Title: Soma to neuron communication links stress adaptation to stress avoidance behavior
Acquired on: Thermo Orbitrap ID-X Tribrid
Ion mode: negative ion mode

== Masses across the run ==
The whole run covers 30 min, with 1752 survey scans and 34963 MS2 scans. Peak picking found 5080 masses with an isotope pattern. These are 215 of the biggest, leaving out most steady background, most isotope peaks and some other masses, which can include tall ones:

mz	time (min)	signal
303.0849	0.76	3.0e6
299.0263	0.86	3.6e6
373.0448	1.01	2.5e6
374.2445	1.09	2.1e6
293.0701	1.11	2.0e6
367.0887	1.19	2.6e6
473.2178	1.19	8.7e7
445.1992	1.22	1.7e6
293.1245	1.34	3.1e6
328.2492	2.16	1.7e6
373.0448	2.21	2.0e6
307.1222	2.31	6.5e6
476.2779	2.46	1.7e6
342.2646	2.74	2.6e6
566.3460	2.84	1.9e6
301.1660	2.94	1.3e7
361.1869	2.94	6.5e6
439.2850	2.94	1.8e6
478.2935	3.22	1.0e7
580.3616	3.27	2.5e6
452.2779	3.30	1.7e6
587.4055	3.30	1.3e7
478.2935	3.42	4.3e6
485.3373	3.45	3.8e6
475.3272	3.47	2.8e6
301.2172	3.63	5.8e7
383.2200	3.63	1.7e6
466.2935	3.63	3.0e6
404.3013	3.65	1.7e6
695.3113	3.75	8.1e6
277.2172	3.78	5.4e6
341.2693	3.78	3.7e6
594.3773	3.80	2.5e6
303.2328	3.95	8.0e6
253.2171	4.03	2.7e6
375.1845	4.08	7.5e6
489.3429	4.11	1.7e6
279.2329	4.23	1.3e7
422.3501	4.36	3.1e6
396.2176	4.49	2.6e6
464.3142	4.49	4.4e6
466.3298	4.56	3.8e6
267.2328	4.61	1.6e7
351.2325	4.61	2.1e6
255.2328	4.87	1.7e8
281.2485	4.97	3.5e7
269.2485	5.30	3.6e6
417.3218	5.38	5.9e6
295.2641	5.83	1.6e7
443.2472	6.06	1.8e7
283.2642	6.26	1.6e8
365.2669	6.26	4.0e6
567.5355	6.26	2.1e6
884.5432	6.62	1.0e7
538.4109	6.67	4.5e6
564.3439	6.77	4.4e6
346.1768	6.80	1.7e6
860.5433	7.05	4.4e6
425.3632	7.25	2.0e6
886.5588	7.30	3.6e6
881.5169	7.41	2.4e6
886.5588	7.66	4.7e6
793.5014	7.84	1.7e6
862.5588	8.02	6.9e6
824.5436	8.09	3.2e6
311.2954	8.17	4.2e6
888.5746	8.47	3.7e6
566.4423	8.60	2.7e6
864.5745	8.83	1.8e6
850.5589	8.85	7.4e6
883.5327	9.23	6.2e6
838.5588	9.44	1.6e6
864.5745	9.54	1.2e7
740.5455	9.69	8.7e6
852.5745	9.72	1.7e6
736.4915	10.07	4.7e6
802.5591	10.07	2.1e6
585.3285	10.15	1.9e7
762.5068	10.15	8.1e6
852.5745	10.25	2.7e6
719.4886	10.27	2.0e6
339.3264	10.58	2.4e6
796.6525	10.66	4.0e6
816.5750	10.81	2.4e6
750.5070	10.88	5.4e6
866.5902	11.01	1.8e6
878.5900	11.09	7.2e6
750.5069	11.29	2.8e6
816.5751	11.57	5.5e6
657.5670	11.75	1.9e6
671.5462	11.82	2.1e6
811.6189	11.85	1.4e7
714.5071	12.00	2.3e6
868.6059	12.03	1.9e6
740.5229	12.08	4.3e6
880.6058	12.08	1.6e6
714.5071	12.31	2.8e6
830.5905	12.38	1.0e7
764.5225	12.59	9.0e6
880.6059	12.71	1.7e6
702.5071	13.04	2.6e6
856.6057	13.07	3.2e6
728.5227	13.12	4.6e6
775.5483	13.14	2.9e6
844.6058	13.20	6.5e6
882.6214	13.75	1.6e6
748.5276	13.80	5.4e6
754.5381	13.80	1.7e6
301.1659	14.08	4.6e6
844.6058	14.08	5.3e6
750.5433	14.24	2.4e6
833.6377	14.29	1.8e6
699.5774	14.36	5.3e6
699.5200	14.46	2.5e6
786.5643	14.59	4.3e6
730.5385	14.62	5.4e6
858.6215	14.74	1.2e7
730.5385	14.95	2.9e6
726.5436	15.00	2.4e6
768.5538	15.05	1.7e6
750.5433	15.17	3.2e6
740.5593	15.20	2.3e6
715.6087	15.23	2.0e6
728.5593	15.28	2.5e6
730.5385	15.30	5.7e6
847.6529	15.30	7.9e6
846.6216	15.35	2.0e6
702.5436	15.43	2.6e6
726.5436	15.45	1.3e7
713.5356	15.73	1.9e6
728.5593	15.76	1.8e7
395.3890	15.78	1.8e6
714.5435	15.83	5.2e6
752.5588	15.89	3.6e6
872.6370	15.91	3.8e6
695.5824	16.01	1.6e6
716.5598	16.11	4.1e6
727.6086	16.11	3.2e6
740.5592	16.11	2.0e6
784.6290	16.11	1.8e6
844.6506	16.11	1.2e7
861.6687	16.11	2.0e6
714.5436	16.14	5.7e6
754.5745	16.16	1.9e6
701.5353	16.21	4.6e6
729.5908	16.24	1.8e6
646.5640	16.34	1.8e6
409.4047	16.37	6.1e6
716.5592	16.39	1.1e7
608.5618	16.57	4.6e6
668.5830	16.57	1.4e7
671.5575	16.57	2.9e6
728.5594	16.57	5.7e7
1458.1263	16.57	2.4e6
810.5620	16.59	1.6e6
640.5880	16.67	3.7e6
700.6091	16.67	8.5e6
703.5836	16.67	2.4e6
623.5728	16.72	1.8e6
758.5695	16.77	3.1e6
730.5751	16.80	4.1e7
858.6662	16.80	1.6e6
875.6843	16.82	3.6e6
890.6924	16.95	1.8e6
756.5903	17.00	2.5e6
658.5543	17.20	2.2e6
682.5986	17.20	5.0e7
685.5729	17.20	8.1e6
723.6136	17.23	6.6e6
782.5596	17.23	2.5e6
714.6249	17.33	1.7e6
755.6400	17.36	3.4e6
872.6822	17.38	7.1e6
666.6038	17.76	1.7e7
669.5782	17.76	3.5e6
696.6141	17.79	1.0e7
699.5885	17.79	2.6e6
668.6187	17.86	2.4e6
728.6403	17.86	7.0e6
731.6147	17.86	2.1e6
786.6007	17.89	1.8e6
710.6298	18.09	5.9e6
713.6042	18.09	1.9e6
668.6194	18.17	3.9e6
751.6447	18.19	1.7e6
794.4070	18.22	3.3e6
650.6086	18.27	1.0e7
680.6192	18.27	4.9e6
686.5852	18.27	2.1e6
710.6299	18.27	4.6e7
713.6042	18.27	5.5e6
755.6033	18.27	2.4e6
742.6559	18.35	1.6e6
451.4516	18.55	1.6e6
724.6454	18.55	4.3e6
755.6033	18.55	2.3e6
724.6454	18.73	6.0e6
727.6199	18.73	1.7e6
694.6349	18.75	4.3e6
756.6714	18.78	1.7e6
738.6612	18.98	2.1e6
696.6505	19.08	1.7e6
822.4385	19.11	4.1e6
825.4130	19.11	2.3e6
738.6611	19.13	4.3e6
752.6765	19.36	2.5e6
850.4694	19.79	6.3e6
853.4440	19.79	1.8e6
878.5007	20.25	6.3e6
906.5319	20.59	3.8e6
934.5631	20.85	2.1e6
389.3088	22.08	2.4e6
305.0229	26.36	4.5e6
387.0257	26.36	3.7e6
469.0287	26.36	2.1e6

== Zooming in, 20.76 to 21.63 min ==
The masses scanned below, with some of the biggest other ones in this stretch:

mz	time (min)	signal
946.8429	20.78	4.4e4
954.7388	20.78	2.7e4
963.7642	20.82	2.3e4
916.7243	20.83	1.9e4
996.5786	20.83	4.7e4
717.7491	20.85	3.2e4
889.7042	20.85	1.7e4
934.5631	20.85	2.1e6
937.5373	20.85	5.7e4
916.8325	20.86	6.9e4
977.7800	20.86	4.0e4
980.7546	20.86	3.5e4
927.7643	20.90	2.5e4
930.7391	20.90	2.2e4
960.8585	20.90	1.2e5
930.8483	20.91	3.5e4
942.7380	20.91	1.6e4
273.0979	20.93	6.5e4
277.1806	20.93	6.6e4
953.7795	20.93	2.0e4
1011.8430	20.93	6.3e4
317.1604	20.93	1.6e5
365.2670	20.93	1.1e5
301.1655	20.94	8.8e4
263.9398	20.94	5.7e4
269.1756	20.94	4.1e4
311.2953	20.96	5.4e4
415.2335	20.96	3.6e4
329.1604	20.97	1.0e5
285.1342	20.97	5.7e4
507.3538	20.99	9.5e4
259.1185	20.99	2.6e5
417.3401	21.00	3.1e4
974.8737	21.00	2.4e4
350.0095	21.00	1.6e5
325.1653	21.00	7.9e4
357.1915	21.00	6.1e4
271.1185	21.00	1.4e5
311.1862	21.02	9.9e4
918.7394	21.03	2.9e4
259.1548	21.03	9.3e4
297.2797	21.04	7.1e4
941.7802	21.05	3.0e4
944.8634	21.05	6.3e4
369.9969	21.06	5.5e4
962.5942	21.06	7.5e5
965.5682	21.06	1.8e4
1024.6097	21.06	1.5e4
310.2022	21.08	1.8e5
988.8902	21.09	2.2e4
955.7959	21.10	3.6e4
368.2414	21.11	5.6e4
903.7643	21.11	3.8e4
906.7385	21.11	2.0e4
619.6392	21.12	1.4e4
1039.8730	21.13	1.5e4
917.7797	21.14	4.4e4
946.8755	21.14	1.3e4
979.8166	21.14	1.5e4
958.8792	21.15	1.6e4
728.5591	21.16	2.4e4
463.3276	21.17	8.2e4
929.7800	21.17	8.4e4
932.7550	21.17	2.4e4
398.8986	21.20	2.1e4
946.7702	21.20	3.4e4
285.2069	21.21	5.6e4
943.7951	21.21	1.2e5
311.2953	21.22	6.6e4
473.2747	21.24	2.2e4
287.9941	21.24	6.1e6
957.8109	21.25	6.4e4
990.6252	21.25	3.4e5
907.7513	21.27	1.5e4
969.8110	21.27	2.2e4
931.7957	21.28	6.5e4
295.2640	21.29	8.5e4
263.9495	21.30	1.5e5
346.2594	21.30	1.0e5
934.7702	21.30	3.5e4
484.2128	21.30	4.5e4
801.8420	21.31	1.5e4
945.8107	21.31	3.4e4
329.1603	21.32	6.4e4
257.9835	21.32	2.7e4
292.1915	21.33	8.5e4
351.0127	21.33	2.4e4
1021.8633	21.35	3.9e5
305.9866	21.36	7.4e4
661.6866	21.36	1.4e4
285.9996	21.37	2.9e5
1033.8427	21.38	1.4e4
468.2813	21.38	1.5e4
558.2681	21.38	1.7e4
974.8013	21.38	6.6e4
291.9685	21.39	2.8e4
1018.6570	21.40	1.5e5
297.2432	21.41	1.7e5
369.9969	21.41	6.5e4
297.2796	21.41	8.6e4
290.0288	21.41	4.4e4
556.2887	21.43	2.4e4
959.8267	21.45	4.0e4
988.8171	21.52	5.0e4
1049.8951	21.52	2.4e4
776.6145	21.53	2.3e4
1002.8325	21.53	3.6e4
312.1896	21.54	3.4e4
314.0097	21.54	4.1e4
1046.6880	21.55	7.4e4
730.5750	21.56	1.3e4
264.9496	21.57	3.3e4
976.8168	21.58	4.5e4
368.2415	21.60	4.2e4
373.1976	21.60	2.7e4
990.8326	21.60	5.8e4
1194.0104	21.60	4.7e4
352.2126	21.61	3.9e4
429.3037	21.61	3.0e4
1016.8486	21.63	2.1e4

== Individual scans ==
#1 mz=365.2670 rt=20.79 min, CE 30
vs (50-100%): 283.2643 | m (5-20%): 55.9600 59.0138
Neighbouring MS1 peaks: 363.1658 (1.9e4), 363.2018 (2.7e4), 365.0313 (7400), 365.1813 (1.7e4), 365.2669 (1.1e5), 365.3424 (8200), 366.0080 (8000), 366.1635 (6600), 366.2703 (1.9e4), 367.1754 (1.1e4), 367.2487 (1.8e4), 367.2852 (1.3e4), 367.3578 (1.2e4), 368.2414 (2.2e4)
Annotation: The ion is C20H38NaO4-. This ion alone may not settle the call. Confidence 0.91.
Assigned peaks: 59.0138: C2H3O2-; 283.2643: C18H35O2- loss of C2H3NaO2

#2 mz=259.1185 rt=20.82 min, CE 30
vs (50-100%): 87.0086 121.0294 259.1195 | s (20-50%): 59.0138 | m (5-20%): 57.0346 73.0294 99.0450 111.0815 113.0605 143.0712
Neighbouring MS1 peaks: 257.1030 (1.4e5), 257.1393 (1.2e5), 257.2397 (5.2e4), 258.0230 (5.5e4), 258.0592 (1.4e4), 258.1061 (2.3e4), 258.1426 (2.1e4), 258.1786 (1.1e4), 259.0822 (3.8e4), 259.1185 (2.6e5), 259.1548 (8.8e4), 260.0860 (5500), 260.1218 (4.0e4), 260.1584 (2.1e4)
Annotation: The ion is C12H19O6-. Confidence 0.97.
Assigned peaks: 57.0346: C3H5O-; 59.0138: C2H3O2-; 73.0294: C3H5O2-; 87.0086: C3H3O3-; 99.0450: C5H7O2-; 111.0815: C7H11O-; 113.0605: C6H9O2-; 121.0294: C7H5O2-; 143.0712: C7H11O3-; 259.1195: C12H19O6- precursor

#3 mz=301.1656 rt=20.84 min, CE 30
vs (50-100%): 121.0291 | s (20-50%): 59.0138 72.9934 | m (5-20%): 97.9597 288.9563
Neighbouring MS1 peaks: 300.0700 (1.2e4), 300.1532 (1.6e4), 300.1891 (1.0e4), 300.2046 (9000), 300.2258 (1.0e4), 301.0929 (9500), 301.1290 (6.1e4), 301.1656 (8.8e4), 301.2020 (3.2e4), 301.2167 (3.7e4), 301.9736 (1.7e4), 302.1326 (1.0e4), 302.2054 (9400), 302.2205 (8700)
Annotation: The ion is C15H25O6-. Confidence 0.96.
Assigned peaks: 59.0138: C2H3O2-; 72.9934: C2HO3-; 121.0291: C7H5O2-

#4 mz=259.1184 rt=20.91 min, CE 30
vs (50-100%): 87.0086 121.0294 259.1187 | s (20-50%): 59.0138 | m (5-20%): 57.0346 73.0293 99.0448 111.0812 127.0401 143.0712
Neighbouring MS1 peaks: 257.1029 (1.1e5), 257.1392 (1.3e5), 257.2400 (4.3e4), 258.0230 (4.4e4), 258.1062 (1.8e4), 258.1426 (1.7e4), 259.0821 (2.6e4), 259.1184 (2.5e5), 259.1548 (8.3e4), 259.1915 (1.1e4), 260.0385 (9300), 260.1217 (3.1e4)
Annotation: The ion is C12H19O6-. Confidence 0.97.
Assigned peaks: 57.0346: C3H5O-; 59.0138: C2H3O2-; 73.0293: C3H5O2-; 87.0086: C3H3O3-; 99.0448: C5H7O2-; 111.0812: C7H11O-; 121.0294: C7H5O2-; 127.0401: C6H7O3-; 143.0712: C7H11O3-; 259.1187: C12H19O6- precursor

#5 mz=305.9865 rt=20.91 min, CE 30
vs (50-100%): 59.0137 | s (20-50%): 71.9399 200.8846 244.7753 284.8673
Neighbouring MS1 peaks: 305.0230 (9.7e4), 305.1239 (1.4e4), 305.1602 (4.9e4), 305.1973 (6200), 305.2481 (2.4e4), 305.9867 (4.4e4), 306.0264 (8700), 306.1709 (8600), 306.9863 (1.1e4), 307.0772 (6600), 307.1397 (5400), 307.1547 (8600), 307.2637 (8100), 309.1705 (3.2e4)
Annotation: Reads as inorganic or metal-containing ion. Confidence 0.65. The spectrum may be mixed.

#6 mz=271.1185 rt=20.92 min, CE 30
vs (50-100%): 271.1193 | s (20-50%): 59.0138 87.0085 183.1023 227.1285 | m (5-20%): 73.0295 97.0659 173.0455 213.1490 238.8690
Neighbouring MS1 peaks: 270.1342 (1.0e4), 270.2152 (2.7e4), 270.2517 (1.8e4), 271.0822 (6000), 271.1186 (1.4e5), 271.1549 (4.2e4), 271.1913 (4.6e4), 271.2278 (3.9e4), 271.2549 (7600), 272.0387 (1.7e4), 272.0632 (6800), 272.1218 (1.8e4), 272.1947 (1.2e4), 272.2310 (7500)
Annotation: The ion is C13H19O6-. Confidence 0.97.
Assigned peaks: 59.0138: C2H3O2-; 73.0295: C3H5O2-; 87.0085: C3H3O3-; 97.0659: C6H9O-; 173.0455: C7H9O5- loss of C6H10O; 183.1023: C10H15O3- loss of C3H4O3; 227.1285: C12H19O4- loss of CO2; 271.1193: C13H19O6- precursor

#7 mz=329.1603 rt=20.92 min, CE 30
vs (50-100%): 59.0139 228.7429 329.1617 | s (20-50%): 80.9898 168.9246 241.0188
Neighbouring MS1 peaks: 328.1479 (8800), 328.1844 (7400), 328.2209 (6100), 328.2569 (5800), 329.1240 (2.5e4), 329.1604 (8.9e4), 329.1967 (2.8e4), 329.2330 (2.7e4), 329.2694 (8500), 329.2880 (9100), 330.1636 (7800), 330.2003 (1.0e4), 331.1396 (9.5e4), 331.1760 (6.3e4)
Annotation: Tentative composition C16H25O7-. This scan alone may not settle the call. The spectrum may be mixed.

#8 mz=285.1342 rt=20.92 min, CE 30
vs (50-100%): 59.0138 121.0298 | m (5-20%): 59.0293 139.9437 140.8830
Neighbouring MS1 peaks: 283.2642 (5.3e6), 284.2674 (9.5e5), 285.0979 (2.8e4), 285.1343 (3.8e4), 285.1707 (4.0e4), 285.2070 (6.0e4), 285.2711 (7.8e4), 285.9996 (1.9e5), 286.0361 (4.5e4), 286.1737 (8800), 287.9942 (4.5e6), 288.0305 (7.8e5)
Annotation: Tentative composition C14H21O6-. Confidence 0.90. The spectrum may be mixed.
Assigned peaks: 59.0138: C2H3O2-; 121.0298: C7H5O2-

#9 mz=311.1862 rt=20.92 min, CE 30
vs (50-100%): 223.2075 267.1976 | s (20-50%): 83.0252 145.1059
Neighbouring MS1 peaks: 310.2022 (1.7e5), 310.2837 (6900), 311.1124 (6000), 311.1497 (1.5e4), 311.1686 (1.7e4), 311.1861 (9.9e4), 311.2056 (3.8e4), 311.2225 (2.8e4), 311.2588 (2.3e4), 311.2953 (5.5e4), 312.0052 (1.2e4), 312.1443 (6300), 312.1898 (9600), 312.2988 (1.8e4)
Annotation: Ion C17H27O5-, likely [M-H]- of C17H28O5; structure open. The spectrum may be mixed.

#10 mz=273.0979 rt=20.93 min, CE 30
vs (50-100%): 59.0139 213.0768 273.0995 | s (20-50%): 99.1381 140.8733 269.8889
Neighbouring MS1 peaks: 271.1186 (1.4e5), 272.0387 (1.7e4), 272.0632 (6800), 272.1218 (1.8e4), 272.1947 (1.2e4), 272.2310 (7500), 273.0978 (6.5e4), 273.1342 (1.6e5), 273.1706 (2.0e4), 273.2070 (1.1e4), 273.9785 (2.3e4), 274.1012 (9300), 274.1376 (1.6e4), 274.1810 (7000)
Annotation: Tentative composition C12H17O7-. Confidence 0.73. The spectrum may be mixed.
Assigned peaks: 59.0139: C2H3O2-; 213.0768: C10H13O5- loss of C2H4O2; 273.0995: C12H17O7- precursor

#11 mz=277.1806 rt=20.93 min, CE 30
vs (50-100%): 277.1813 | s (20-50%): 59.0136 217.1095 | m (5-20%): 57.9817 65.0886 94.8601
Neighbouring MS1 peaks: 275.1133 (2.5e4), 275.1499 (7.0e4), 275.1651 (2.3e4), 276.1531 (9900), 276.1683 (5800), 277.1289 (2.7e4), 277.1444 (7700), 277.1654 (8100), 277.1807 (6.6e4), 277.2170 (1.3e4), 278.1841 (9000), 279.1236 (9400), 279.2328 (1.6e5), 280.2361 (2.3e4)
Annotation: Tentative composition C17H25O3-.

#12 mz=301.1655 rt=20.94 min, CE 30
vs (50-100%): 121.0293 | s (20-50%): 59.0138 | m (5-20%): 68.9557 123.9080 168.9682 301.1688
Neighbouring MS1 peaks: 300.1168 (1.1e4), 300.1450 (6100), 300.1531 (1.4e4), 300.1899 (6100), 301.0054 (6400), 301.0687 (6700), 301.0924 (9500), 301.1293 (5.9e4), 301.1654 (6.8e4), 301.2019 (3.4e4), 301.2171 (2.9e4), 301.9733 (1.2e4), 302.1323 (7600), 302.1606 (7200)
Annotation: Tentative composition C15H25O6-. Confidence 0.85. The spectrum may be mixed.
Assigned peaks: 59.0138: C2H3O2-; 121.0293: C7H5O2-; 301.1688: C15H25O6- precursor

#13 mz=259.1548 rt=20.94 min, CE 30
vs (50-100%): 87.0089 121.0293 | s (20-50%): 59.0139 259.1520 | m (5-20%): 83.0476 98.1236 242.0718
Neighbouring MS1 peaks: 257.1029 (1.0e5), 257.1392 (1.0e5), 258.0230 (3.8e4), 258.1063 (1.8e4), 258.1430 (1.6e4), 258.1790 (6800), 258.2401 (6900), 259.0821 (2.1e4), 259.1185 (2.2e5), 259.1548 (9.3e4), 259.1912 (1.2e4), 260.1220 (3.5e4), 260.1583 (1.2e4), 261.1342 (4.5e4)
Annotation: The ion is C13H23O5-. Confidence 0.99.
Assigned peaks: 59.0139: C2H3O2-; 87.0089: C3H3O3-; 121.0293: C7H5O2-; 259.1520: C13H23O5- precursor

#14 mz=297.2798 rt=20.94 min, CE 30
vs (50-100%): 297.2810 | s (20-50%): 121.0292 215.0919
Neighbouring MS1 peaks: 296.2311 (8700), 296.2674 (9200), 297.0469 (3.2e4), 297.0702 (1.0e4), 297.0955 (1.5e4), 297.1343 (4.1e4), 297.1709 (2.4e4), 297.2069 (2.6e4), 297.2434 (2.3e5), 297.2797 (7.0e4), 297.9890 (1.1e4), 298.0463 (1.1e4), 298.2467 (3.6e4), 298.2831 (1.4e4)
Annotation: Tentative composition C19H37O2-. The spectrum may be mixed.

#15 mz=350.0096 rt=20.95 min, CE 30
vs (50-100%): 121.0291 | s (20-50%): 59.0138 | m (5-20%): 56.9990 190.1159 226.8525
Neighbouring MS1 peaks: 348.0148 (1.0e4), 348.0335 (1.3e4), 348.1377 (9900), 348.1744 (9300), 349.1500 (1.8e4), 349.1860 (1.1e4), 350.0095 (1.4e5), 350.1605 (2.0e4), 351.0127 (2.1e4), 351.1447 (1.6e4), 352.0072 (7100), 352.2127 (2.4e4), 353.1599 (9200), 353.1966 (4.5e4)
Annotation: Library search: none. Formula: undetermined.

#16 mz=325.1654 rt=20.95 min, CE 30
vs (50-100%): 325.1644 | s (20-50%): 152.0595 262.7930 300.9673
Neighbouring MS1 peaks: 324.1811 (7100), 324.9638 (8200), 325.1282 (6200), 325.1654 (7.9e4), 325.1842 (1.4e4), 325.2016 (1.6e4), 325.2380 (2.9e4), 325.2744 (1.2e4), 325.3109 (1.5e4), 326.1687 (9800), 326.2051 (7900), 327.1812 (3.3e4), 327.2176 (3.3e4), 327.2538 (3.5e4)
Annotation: Tentative composition C17H25O6-. This scan alone may not settle the call. The spectrum may be mixed.

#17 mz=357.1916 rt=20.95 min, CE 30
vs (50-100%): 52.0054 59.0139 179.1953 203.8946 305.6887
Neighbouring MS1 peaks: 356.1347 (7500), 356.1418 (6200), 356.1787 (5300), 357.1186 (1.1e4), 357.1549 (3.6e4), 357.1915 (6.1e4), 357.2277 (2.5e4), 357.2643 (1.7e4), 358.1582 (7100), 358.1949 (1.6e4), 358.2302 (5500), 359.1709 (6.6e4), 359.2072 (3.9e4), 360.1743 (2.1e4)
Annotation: Tentative composition C18H29O7-. This scan alone may not settle the call. Some main peaks are unassigned, so the spectrum may be mixed. The spectrum may be mixed.

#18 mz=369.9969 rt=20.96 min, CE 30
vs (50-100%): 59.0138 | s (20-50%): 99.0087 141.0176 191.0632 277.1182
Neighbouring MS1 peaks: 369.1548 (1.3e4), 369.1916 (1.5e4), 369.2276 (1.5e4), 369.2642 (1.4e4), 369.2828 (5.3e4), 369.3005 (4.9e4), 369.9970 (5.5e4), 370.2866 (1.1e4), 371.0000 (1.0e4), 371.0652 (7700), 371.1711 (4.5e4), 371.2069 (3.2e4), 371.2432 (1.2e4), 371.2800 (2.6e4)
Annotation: [M-H]- of C13H7F6NO3S; a weak lead is Batabulin, COc1ccc(NS(=O)(=O)c2c(F)c(F)c(F)c(F)c2F)cc1F or something close to it. This scan alone may not settle the call. Confidence 0.53. The spectrum may be mixed.
Structure candidates for C13H7F6NO3S [M-H]-, most likely first: Batabulin, COc1ccc(NS(=O)(=O)c2c(F)c(F)c(F)c(F)c2F)cc1F, p=26%; not listed, p=74%
Assigned peaks: 59.0138: C2H3O2-

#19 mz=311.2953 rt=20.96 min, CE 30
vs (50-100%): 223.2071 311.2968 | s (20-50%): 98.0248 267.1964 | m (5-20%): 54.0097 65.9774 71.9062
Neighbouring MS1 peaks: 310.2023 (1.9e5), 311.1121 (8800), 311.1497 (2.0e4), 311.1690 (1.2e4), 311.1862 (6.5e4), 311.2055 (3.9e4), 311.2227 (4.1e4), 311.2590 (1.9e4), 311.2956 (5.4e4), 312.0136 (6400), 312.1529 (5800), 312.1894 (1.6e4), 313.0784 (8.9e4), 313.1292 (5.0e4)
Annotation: Ion C20H39O2-, likely [M-H]- of C20H40O2; structure open. The spectrum may be mixed.

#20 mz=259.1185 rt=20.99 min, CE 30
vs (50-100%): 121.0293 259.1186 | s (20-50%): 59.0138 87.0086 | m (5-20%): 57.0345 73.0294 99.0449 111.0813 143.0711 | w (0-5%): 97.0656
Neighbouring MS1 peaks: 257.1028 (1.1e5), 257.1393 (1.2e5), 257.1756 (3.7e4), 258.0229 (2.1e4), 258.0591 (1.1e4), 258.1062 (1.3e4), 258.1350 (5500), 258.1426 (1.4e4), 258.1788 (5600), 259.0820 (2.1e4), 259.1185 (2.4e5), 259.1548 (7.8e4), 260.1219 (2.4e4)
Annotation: The ion is C12H19O6-. Confidence 0.97.
Assigned peaks: 57.0345: C3H5O-; 59.0138: C2H3O2-; 73.0294: C3H5O2-; 87.0086: C3H3O3-; 97.0656: C6H9O-; 99.0449: C5H7O2-; 111.0813: C7H11O-; 121.0293: C7H5O2-; 143.0711: C7H11O3-; 259.1186: C12H19O6- precursor

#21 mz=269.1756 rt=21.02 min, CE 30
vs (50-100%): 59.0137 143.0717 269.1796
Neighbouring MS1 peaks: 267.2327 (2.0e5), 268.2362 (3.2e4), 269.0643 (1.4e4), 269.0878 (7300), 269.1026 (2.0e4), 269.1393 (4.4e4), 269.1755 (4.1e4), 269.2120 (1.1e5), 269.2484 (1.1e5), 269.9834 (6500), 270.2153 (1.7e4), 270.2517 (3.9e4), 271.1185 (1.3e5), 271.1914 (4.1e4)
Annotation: The ion is C15H25O4-. Confidence 0.98.
Assigned peaks: 59.0137: C2H3O2-; 143.0717: C7H11O3-

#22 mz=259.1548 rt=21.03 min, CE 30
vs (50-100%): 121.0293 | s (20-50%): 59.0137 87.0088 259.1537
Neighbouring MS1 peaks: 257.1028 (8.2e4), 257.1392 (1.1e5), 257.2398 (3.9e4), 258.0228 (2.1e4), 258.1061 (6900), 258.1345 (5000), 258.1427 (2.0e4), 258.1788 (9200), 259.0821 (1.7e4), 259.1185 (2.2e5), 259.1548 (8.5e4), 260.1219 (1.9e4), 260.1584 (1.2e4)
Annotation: The ion is C13H23O5-. Confidence 0.99.
Assigned peaks: 59.0137: C2H3O2-; 87.0088: C3H3O3-; 121.0293: C7H5O2-; 259.1537: C13H23O5- precursor

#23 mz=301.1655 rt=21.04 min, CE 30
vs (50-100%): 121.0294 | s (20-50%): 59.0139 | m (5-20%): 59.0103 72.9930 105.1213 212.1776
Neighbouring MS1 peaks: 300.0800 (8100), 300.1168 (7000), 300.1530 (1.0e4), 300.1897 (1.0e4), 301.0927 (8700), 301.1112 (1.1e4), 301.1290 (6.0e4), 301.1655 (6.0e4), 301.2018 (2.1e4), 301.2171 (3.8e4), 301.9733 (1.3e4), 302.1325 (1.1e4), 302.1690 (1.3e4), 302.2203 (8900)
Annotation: The ion is C15H25O6-. Confidence 0.96.
Assigned peaks: 59.0139: C2H3O2-; 72.9930: C2HO3-; 121.0294: C7H5O2-

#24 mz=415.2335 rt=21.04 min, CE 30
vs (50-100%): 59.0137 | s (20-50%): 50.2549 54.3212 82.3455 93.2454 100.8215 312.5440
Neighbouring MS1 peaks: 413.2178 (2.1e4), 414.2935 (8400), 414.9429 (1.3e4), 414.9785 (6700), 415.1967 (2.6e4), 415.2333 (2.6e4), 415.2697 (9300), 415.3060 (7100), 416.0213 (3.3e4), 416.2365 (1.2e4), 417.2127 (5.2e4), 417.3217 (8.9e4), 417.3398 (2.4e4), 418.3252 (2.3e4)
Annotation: Tentative composition C21H35O8-. This scan alone may not settle the call. Some main peaks are unassigned, so the spectrum may be mixed. The spectrum may be mixed.

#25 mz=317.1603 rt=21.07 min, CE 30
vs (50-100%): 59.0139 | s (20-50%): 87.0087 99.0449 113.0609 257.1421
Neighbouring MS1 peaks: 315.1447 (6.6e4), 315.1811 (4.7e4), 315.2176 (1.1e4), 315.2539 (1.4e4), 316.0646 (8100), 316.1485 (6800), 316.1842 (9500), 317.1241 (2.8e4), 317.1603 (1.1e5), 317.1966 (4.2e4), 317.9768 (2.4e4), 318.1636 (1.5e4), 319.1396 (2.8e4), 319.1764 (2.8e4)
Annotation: The ion is C15H25O7-. Confidence 0.98.
Assigned peaks: 59.0139: C2H3O2-; 87.0087: C3H3O3-; 99.0449: C5H7O2-; 113.0609: C6H9O2-

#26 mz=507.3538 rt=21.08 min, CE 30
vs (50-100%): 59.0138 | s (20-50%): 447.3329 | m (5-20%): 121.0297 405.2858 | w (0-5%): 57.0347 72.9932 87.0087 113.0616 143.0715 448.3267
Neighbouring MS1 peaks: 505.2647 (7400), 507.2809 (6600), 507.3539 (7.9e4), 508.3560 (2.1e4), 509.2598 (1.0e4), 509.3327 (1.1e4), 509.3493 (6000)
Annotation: Formula only (level 4): ion C26H51O9-; adduct uncertain.
Assigned peaks: 59.0138: C2H3O2-; 121.0297: C7H5O2-; 405.2858: C21H41O7-; 447.3329: C24H47O7- loss of C2H4O2

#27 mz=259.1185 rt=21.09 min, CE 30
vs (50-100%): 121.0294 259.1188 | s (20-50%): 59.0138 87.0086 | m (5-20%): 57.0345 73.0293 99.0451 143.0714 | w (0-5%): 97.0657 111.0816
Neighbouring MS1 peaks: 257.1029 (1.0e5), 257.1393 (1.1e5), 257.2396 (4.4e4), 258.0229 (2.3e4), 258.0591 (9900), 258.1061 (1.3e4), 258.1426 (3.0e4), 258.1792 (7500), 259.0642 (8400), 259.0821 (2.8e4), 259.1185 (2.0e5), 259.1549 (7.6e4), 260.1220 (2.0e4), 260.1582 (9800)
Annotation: The ion is C12H19O6-. Confidence 0.97.
Assigned peaks: 57.0345: C3H5O-; 59.0138: C2H3O2-; 73.0293: C3H5O2-; 87.0086: C3H3O3-; 97.0657: C6H9O-; 99.0451: C5H7O2-; 111.0816: C7H11O-; 121.0294: C7H5O2-; 143.0714: C7H11O3-; 259.1188: C12H19O6- precursor

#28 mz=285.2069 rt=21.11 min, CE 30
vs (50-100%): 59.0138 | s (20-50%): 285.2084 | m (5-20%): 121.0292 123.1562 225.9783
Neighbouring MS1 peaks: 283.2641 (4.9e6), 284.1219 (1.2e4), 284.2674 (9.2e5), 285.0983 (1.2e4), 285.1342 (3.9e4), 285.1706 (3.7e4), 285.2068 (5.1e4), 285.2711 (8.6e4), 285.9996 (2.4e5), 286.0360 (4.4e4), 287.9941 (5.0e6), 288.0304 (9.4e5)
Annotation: The ion is C16H29O4-. Confidence 0.99.
Assigned peaks: 59.0138: C2H3O2-; 121.0292: C7H5O2-; 285.2084: C16H29O4- precursor

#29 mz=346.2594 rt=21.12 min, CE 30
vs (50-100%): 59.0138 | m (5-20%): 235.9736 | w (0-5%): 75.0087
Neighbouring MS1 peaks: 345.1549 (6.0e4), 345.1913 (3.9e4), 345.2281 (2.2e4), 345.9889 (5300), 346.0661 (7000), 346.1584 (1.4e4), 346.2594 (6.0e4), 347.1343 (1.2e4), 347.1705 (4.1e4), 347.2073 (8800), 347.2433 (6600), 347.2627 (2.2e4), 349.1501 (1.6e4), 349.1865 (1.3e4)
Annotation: The ion is C18H36NO5-. Confidence 0.98.
Structure candidates for C16H33NO3 [M+CH3COO]-, most likely first: Lauryl diethanolamide, CCCCCCCCCCCC(=O)N(CCO)CCO, p=28%; N-[2-(2-hydroxyethoxy)ethyl]dodecanamide, CCCCCCCCCCCC(=O)NCCOCCO, p=4%; not listed, p=68%
Assigned peaks: 59.0138: C2H3O2-

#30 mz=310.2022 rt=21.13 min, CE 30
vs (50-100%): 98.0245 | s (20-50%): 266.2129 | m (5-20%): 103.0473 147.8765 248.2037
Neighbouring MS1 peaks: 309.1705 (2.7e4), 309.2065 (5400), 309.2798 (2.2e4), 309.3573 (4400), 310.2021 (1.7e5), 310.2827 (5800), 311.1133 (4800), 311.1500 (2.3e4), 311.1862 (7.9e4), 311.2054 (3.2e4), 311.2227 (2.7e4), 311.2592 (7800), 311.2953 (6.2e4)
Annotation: The ion is C17H28NO4-. Confidence 0.92.
Assigned peaks: 98.0245: C4H4NO2-; 266.2129: C16H28NO2- loss of CO2

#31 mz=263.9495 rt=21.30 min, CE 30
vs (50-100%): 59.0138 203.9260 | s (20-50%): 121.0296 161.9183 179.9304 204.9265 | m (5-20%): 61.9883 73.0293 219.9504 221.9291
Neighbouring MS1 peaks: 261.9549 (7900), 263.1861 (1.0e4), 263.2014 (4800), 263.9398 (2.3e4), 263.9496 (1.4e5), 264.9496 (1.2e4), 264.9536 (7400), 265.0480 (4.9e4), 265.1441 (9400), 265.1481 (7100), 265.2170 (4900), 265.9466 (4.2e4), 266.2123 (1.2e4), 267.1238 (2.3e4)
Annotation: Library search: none. Formula: undetermined.

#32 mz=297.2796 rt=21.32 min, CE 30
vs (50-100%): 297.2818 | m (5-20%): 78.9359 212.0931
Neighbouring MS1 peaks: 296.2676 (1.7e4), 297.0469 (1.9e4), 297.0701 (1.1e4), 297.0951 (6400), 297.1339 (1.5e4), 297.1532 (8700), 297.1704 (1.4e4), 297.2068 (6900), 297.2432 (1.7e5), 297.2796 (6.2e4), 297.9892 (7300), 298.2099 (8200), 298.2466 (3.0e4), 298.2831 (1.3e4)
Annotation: Tentative composition C19H37O2-. This scan alone may not settle the call. The spectrum may be mixed.

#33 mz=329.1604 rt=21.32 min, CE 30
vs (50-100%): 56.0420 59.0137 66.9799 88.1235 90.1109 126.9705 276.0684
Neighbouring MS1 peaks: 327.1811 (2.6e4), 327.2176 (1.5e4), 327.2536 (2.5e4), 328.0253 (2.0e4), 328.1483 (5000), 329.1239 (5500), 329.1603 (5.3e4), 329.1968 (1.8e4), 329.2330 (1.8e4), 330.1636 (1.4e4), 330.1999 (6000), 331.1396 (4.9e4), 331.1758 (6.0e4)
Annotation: Tentative composition C16H25O7-. This scan alone may not settle the call. Some main peaks are unassigned, so the spectrum may be mixed.

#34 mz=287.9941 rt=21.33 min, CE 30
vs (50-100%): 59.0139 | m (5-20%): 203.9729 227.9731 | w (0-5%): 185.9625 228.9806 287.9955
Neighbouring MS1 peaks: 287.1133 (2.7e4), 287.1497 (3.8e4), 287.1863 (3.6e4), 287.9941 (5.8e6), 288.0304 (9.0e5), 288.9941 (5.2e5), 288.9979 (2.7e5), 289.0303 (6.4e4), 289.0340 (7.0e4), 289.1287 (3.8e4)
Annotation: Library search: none. Candidate ion formulas, none certain: C8H8N3O5P2-, score 0.60. If right, neutral C8H9N3O5P2, [M-H]-. Under C8H8N3O5P2-: assigned ions: 227.9731 C6H4N3O3P2-, 203.9729 C4H4N3O3P2-, 59.0139 C2H3O2-. Precursor loses C2H4O2 to 227.9731.

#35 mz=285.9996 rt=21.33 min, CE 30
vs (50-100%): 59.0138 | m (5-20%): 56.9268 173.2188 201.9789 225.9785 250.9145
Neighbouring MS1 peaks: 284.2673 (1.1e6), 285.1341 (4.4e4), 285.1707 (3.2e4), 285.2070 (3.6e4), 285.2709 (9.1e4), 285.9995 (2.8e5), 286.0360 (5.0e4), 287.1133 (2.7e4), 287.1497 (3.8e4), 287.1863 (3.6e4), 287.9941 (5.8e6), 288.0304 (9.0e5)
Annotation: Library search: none. Candidate ion formulas, none certain: C14H8NO2S2-, score 0.73. If right, neutral C14H9NO2S2, [M-H]-. Precursor loses C2H4O2 to 225.9785.

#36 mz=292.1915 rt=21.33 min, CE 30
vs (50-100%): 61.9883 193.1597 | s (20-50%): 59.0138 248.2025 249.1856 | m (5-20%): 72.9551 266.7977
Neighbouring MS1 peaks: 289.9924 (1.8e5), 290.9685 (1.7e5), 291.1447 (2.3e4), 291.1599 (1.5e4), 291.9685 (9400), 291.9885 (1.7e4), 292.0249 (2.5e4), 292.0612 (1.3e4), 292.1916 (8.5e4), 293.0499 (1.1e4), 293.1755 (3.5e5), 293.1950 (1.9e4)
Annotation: The ion is C17H26NO3-. This scan alone may not settle the call. Confidence 0.94.
Assigned peaks: 59.0138: C2H3O2-; 193.1597: C13H21O- loss of C4H5NO2; 248.2025: C16H26NO- loss of CO2; 249.1856: C16H25O2- loss of HNCO

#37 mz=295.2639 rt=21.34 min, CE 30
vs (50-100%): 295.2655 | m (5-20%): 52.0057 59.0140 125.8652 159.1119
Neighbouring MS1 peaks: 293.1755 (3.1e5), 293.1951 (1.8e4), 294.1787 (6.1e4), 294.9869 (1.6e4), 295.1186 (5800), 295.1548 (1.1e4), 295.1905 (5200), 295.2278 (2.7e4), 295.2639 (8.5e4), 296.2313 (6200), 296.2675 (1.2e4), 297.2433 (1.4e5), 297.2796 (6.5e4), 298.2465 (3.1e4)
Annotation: Tentative composition C19H35O2-.

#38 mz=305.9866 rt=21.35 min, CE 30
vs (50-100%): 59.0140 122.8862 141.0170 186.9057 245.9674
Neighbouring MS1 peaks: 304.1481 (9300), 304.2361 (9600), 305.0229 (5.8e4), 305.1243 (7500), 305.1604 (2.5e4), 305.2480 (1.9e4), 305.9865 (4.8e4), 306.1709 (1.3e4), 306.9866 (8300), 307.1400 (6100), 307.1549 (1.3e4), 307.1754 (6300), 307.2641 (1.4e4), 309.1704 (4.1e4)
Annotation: Reads as inorganic or metal-containing ion. This scan alone may not settle the call. Confidence 0.78.

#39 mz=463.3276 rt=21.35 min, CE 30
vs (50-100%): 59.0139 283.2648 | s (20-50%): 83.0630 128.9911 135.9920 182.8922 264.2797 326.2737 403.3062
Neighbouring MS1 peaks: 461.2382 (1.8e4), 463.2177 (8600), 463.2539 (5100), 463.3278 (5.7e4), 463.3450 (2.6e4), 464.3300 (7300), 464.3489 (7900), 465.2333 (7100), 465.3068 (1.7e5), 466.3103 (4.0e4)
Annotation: Tentative composition C24H47O8-. This scan alone may not settle the call. Confidence 0.77.
Assigned peaks: 59.0139: C2H3O2-; 283.2648: C18H35O2-; 403.3062: C22H43O6- loss of C2H4O2

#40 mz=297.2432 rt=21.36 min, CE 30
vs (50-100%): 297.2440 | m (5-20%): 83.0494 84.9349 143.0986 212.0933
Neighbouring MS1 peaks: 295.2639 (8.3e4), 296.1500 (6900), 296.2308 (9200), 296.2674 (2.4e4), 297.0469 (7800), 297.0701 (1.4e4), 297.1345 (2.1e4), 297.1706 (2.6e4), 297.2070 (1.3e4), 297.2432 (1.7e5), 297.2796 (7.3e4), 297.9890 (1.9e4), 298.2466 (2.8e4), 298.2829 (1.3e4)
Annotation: The ion is C18H33O3-. The spectrum may be mixed.

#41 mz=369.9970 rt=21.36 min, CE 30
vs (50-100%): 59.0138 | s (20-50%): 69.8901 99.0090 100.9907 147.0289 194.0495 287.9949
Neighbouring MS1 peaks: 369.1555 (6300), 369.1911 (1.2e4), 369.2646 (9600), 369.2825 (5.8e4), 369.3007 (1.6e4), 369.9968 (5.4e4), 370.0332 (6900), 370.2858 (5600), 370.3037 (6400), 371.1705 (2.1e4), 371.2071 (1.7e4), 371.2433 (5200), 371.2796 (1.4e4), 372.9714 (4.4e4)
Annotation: Tentative composition C13H6F6NO3S-. This scan alone may not settle the call. Confidence 0.88. The spectrum may be mixed.
Structure candidates for C13H7F6NO3S [M-H]-, most likely first: Batabulin, COc1ccc(NS(=O)(=O)c2c(F)c(F)c(F)c(F)c2F)cc1F, p=21%; not listed, p=79%
Assigned peaks: 59.0138: C2H3O2-; 287.9949: C11H5F3NO3S- loss of C2HF3

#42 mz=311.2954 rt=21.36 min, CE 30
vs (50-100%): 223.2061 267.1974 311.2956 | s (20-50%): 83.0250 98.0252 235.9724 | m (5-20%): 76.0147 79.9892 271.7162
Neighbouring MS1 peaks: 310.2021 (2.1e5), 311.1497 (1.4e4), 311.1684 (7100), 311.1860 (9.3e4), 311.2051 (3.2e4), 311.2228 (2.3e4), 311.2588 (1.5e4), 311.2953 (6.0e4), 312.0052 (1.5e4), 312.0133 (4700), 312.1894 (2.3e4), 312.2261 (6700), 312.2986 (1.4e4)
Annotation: Ion C20H39O2-, likely [M-H]- of C20H40O2; structure open. The spectrum may be mixed.

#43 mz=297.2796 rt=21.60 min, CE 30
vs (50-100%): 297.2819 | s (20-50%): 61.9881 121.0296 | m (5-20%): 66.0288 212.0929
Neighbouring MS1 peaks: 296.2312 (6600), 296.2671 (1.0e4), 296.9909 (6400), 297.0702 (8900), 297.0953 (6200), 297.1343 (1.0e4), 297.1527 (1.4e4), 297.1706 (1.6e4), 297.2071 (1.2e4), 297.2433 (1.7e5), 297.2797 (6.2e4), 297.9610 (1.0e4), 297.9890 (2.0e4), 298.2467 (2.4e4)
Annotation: Tentative composition C19H37O2-. The spectrum may be mixed.

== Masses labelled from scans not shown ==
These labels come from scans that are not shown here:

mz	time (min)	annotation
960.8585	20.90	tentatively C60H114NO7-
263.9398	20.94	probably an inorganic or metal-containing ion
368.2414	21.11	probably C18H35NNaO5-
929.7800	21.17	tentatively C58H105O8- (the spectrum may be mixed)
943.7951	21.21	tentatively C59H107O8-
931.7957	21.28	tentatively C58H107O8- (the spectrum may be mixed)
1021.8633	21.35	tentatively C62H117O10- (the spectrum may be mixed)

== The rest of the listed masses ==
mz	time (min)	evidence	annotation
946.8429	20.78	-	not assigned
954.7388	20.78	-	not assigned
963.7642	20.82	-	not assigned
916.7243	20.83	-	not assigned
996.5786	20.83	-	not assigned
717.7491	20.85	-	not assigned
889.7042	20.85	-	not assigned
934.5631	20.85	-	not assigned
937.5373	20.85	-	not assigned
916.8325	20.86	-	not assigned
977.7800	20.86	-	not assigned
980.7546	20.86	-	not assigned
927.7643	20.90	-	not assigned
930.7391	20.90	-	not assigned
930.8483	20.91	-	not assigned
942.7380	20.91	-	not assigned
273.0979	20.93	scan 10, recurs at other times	tentatively C12H17O7- (the spectrum may be mixed) (perhaps background, or a peak's tail)
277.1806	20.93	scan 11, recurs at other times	tentatively C17H25O3- (perhaps background, or a peak's tail)
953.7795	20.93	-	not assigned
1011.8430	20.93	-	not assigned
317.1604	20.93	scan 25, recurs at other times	C15H25O7- (perhaps background, or a peak's tail)
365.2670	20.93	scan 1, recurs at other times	probably C20H38NaO4- (perhaps background, or a peak's tail)
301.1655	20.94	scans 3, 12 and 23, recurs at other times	C15H25O6- (perhaps background, or a peak's tail)
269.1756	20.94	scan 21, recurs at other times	C15H25O4- (perhaps background, or a peak's tail)
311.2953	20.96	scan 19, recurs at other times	probably C20H40O2 [M-H]- (the spectrum may be mixed) (perhaps background, or a peak's tail)
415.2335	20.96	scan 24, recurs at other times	tentatively C21H35O8- (the spectrum may be mixed) (perhaps background, or a peak's tail)
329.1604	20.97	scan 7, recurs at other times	tentatively C16H25O7- (the spectrum may be mixed) (perhaps background, or a peak's tail)
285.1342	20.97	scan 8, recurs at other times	tentatively C14H21O6- (the spectrum may be mixed) (perhaps background, or a peak's tail)
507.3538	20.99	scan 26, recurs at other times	C26H51O9- (perhaps background, or a peak's tail)
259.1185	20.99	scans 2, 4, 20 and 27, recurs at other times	C12H19O6- (perhaps background, or a peak's tail)
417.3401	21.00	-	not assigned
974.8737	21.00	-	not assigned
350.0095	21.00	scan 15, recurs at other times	not assigned (perhaps background, or a peak's tail)
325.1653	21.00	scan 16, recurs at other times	tentatively C17H25O6- (the spectrum may be mixed) (perhaps background, or a peak's tail)
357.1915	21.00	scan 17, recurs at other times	tentatively C18H29O7- (the spectrum may be mixed) (perhaps background, or a peak's tail)
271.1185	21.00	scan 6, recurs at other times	C13H19O6- (perhaps background, or a peak's tail)
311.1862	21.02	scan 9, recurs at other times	probably C17H28O5 [M-H]- (the spectrum may be mixed) (perhaps background, or a peak's tail)
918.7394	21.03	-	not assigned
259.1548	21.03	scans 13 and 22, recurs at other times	C13H23O5- (perhaps background, or a peak's tail)
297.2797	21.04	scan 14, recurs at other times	tentatively C19H37O2- (the spectrum may be mixed) (perhaps background, or a peak's tail)
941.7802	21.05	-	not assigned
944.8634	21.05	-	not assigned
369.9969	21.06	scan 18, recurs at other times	tentatively Batabulin or an isomer, C13H7F6NO3S [M-H]- (the spectrum may be mixed) (perhaps background, or a peak's tail)
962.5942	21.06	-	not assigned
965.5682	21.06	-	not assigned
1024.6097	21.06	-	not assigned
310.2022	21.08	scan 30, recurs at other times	C17H28NO4- (perhaps background, or a peak's tail)
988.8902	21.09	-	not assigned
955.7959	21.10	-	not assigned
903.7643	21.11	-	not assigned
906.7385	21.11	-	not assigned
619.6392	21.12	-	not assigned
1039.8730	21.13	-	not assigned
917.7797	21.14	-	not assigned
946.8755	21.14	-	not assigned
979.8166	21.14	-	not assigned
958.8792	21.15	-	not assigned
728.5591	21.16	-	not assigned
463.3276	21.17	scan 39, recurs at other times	tentatively C24H47O8- (perhaps background, or a peak's tail)
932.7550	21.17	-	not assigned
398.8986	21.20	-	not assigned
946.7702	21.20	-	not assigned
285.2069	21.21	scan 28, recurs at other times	C16H29O4- (perhaps background, or a peak's tail)
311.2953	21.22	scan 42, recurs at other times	probably C20H40O2 [M-H]- (the spectrum may be mixed) (perhaps background, or a peak's tail)
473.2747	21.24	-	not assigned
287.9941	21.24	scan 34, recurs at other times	not assigned (perhaps background, or a peak's tail)
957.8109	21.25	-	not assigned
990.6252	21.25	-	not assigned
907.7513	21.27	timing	probably [M+Cl]- of the molecule that gives 931.7957 (tentatively C56H104O6)
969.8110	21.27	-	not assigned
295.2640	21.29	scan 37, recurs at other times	tentatively C19H35O2- (perhaps background, or a peak's tail)
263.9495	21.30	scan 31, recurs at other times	not assigned (perhaps background, or a peak's tail)
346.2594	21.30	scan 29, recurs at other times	C18H36NO5- (perhaps background, or a peak's tail)
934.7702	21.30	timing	probably [M+NO3]- of the molecule that gives 931.7957 (tentatively C56H104O6)
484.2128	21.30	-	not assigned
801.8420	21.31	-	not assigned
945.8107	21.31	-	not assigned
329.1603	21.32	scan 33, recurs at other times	tentatively C16H25O7- (the spectrum may be mixed) (perhaps background, or a peak's tail)
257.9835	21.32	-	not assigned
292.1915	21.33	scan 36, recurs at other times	probably C17H26NO3- (perhaps background, or a peak's tail)
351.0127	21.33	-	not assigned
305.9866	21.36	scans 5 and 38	probably an inorganic or metal-containing ion
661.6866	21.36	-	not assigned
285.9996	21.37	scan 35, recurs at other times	not assigned (perhaps background, or a peak's tail)
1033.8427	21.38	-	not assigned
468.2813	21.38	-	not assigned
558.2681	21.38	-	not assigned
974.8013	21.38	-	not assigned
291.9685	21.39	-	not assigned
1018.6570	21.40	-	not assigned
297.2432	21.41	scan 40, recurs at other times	probably C18H33O3- (the spectrum may be mixed) (perhaps background, or a peak's tail)
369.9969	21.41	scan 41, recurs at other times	tentatively C13H6F6NO3S- (the spectrum may be mixed) (perhaps background, or a peak's tail)
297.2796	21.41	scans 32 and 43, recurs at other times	tentatively C19H37O2- (the spectrum may be mixed) (perhaps background, or a peak's tail)
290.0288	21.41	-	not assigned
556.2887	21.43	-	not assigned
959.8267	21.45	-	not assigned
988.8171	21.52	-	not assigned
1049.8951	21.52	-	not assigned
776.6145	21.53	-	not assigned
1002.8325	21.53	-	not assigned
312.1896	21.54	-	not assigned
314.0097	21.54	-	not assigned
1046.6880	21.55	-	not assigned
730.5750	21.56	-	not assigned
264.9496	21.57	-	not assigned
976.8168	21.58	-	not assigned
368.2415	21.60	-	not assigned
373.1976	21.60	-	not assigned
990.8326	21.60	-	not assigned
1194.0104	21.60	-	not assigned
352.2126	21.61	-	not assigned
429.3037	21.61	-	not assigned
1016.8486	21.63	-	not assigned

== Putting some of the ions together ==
- At 21.28 min, 3 masses probably come from one molecule, C56H104O6: 931.7957 [M+CH3COO]-, 907.7513 [M+Cl]- and 934.7702 [M+NO3]-.